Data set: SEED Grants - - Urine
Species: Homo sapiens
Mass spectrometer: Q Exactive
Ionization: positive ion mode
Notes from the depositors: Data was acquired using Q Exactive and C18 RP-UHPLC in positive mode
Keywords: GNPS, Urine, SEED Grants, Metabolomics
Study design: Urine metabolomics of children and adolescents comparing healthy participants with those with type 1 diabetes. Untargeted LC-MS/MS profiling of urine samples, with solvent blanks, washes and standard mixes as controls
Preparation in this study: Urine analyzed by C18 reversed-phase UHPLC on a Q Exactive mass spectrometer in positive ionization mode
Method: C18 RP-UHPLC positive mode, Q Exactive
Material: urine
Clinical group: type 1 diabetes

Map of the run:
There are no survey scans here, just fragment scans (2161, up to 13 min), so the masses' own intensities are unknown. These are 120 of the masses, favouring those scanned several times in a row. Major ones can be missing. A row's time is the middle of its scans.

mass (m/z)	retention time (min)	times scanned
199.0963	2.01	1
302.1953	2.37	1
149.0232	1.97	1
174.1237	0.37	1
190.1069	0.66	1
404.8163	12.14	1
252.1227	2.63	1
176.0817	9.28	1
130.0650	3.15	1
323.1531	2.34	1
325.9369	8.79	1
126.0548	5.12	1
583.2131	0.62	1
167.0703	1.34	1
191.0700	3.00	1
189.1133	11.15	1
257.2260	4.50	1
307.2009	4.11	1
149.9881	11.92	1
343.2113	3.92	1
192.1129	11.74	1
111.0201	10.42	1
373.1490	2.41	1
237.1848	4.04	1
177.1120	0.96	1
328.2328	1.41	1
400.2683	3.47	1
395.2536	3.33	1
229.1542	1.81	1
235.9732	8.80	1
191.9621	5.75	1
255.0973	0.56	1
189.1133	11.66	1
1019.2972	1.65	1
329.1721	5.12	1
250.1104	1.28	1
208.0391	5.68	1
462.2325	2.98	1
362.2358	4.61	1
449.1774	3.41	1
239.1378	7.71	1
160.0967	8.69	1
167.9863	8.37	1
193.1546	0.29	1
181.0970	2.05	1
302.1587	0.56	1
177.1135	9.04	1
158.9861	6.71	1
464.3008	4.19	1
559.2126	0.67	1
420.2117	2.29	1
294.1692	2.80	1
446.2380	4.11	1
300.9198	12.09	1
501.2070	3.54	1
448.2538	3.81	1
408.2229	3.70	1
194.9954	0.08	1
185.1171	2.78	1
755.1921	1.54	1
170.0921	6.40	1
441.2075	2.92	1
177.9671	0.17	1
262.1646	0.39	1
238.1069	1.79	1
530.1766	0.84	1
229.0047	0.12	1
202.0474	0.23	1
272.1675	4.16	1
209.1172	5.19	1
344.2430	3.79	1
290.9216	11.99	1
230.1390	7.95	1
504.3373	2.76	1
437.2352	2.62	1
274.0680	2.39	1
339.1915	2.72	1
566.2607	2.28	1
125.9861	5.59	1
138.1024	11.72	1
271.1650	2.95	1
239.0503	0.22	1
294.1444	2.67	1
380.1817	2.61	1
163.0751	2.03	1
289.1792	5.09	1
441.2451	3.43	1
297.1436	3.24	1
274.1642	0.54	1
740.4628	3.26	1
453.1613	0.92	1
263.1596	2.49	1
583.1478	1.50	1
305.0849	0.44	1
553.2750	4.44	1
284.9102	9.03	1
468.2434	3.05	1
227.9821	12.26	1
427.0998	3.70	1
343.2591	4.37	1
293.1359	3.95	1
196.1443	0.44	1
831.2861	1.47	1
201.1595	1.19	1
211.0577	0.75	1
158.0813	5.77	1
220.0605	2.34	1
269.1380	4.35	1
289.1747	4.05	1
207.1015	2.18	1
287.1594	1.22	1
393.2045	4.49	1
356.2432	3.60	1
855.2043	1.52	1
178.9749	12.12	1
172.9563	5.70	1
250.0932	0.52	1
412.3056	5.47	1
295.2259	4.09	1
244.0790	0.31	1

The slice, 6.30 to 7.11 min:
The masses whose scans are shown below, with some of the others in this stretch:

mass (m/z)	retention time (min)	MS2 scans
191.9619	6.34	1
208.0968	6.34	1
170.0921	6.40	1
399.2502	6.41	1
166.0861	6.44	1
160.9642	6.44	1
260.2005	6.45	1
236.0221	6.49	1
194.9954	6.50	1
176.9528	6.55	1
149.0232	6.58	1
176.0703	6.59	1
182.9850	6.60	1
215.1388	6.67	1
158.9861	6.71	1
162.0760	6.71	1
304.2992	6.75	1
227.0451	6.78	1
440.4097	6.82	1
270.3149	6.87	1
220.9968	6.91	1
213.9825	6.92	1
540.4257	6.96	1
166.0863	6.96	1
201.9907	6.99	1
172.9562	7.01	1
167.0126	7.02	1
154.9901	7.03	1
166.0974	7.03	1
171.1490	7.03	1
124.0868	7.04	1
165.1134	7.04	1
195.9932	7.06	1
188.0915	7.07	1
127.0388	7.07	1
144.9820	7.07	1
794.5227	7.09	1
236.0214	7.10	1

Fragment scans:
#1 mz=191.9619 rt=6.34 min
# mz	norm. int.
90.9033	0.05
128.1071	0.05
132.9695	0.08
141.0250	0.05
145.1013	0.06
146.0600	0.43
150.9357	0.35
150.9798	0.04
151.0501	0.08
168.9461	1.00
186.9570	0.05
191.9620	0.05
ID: Reads as iron adduct ion (FeC3H7N3OCl+).

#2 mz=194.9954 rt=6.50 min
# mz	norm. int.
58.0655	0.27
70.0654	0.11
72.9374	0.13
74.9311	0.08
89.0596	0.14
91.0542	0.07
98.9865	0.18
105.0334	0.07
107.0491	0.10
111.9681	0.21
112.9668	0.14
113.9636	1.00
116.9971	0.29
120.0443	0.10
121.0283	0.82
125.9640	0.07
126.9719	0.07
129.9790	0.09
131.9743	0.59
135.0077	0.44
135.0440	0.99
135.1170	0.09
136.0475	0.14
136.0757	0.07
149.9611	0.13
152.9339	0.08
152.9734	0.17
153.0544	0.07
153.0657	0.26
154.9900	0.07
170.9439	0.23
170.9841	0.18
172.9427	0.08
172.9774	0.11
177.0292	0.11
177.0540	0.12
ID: Formula: undetermined. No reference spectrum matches.

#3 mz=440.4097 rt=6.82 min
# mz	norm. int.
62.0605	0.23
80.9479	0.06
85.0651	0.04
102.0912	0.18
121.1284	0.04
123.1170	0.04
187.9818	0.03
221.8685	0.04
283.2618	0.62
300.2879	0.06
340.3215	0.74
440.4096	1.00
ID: C27H54NO3+; most likely C27H53NO3 as [M+H]+. No structure assigned. Class: Fatty Acyls.
Ranked candidates for C27H53NO3 [M+H]+:
- CCCCCCCCCCCCCCCC(=O)OCCN1C(C)(C)CC(O)CC1(C)C (in silico) (20%)
- none of these (80%)
Peaks:
- 440.4096 precursor
- 340.3215 C21H42NO2+
- 123.1170 C9H15+
- 102.0912 C5H12NO+
- 85.0651 C5H9O+
- 62.0605 C2H8NO+

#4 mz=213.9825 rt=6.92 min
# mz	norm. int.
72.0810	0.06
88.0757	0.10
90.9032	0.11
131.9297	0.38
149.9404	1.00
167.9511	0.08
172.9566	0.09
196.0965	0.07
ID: Likely inorganic or metal-containing ion.

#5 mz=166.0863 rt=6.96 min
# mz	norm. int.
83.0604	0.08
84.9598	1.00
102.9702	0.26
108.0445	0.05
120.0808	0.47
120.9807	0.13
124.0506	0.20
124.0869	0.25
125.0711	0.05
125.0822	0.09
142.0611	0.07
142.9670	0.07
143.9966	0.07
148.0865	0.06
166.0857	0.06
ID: Likely Phenylalanine, NC(Cc1ccccc1)C(=O)O (C9H11NO2, [M+H]+). Some main peaks are unassigned, so the spectrum may be mixed.

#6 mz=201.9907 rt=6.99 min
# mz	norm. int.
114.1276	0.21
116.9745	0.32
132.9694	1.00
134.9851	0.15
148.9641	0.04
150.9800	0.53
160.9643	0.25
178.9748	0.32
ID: Likely inorganic or metal-containing ion.

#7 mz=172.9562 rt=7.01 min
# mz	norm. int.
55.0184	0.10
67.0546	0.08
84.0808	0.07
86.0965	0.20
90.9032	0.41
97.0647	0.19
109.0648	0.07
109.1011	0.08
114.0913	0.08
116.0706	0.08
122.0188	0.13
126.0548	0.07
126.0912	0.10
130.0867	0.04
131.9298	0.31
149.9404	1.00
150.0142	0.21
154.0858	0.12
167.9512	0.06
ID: Reads as iron adduct ion (FeC4H6N2Cl+).

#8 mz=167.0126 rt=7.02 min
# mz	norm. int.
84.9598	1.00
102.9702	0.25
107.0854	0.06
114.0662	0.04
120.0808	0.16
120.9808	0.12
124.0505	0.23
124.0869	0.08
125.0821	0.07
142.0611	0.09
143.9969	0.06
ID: Likely inorganic or metal-containing ion. A better scan would help confirm this.

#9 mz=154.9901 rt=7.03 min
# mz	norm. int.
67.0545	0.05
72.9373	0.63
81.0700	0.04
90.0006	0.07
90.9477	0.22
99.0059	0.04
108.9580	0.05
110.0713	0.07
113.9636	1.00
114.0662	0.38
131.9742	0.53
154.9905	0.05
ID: Likely inorganic or metal-containing ion.

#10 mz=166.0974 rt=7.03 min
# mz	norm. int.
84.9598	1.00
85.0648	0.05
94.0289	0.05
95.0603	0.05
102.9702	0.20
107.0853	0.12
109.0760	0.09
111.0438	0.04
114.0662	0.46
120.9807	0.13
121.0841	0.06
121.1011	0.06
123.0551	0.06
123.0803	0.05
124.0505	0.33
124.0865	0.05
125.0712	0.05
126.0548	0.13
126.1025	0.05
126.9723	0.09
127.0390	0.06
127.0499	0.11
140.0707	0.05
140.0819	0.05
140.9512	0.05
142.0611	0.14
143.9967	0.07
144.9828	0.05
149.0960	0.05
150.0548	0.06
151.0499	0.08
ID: Ion formula probably C8H12N3O+. A better scan would help confirm this. Some main peaks are unassigned, so the spectrum may be mixed.

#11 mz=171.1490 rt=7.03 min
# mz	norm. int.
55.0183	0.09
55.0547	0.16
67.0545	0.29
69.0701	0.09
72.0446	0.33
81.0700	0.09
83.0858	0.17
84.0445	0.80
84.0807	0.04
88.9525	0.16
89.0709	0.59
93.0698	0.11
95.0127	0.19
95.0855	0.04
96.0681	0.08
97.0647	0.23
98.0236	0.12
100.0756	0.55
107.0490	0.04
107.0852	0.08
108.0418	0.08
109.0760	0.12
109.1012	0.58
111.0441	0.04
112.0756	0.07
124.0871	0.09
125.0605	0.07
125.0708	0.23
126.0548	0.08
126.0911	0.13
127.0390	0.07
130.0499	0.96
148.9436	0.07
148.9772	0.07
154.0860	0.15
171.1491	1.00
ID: C9H19N2O+; most likely C9H18N2O as [M+H]+. No structure assigned.
Peaks:
- 171.1491 precursor
- 126.0911 C7H12NO+
- 112.0756 C6H10NO+
- 109.1012 C8H13+
- 109.0760 C6H9N2+
- 107.0852 C8H11+
- 100.0756 C5H10NO+
- 97.0647 C6H9O+
- 95.0855 C7H11+
- 93.0698 C7H9+
- 89.0709 C3H9N2O+
- 84.0807 C5H10N+
- 84.0445 C4H6NO+
- 83.0858 C6H11+
- 81.0700 C6H9+
- 72.0446 C3H6NO+
- 69.0701 C5H9+
- 67.0545 C5H7+
- 55.0547 C4H7+
- 55.0183 C3H3O+

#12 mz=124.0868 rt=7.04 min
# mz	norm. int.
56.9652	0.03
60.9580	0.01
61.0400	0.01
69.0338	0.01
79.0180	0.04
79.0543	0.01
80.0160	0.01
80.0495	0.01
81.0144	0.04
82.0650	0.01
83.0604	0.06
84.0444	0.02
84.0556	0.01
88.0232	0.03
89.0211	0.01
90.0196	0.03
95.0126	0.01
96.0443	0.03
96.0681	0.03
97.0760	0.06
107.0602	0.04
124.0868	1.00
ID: Ion formula C6H10N3+; adduct and structure open.

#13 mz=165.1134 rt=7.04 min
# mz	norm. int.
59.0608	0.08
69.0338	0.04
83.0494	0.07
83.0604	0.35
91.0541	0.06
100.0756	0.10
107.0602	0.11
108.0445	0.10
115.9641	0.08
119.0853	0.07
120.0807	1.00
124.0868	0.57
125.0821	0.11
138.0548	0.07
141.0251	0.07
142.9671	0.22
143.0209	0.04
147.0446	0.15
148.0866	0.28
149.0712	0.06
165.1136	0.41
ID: Ion formula C8H13N4+; adduct and structure open.

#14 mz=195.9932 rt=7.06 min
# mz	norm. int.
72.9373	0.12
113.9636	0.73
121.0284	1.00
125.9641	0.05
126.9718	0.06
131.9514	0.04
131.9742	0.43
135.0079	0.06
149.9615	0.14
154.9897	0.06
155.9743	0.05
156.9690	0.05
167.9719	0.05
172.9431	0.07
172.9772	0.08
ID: Likely inorganic or metal-containing ion.

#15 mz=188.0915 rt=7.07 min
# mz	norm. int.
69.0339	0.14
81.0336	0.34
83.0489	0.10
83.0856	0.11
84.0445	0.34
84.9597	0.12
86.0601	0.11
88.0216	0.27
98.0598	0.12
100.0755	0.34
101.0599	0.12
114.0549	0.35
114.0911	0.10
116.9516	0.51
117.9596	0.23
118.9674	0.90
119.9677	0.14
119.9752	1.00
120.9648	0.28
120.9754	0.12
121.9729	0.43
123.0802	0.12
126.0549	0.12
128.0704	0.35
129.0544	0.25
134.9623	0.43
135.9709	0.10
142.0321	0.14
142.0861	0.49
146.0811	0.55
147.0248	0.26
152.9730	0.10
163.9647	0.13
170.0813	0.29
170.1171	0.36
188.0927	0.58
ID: Ion formula probably C8H14NO4+.

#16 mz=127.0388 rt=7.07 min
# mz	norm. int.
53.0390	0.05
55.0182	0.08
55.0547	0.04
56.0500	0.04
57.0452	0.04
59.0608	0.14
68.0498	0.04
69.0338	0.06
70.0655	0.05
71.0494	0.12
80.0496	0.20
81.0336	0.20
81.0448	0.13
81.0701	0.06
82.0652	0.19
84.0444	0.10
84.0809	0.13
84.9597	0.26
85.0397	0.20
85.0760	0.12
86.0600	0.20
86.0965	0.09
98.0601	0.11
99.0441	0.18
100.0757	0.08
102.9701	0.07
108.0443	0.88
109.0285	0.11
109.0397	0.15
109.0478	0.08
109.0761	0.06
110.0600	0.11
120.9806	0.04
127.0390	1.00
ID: Precursor loses H2O to 109.0285, CO to 99.0441, CH2O2 to 81.0336. Low-mass fragments fit 109.0285 C6H5O2+, 99.0441 C5H7O2+, 85.0397 C3H5N2O+, 81.0448 C4H5N2+, 81.0336 C5H5O+, 71.0494 C4H7O+, 69.0338 C4H5O+, 55.0182 C3H3O+, 53.0390 C4H5+. Formula: undetermined. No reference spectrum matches.

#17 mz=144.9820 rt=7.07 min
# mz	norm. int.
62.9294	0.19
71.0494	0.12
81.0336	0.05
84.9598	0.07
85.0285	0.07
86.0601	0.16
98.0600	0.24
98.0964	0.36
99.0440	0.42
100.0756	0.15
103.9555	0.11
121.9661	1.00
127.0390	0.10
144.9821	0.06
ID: Likely inorganic or metal-containing ion. A better scan would help confirm this.

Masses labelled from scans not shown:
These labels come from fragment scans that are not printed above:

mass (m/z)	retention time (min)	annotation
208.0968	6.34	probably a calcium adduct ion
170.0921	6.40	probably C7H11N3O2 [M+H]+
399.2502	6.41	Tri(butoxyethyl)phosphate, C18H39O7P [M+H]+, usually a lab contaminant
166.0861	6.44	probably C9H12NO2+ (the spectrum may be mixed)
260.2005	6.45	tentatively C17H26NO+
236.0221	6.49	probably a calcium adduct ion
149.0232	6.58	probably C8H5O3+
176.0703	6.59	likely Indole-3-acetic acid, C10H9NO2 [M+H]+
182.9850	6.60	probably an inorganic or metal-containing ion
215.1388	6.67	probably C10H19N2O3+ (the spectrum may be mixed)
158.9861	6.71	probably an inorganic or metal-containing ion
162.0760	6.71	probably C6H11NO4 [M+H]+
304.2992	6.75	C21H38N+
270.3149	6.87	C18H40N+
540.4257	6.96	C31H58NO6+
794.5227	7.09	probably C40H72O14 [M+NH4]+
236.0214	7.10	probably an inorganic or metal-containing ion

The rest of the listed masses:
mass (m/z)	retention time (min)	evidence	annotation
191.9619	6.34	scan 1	probably an iron adduct ion
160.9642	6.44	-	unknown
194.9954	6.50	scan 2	unknown
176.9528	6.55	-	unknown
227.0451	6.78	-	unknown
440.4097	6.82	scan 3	probably C27H53NO3 [M+H]+
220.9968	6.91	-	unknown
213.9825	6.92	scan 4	probably an inorganic or metal-containing ion
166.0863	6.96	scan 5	likely Phenylalanine, C9H11NO2 [M+H]+ (the spectrum may be mixed)
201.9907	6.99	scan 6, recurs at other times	probably an inorganic or metal-containing ion (perhaps background, or a peak's tail)
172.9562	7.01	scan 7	probably an iron adduct ion
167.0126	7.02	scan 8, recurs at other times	probably an inorganic or metal-containing ion (perhaps background, or a peak's tail)
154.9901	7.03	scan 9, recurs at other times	probably an inorganic or metal-containing ion (perhaps background, or a peak's tail)
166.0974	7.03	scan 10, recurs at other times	tentatively C8H12N3O+ (the spectrum may be mixed) (perhaps background, or a peak's tail)
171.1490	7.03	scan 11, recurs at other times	probably C9H18N2O [M+H]+ (perhaps background, or a peak's tail)
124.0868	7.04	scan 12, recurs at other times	probably C6H10N3+ (perhaps background, or a peak's tail)
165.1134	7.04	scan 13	probably C8H13N4+
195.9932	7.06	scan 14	probably an inorganic or metal-containing ion
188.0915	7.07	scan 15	tentatively C8H14NO4+
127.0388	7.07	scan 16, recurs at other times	unknown (perhaps background, or a peak's tail)
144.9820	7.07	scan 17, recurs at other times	probably an inorganic or metal-containing ion (perhaps background, or a peak's tail)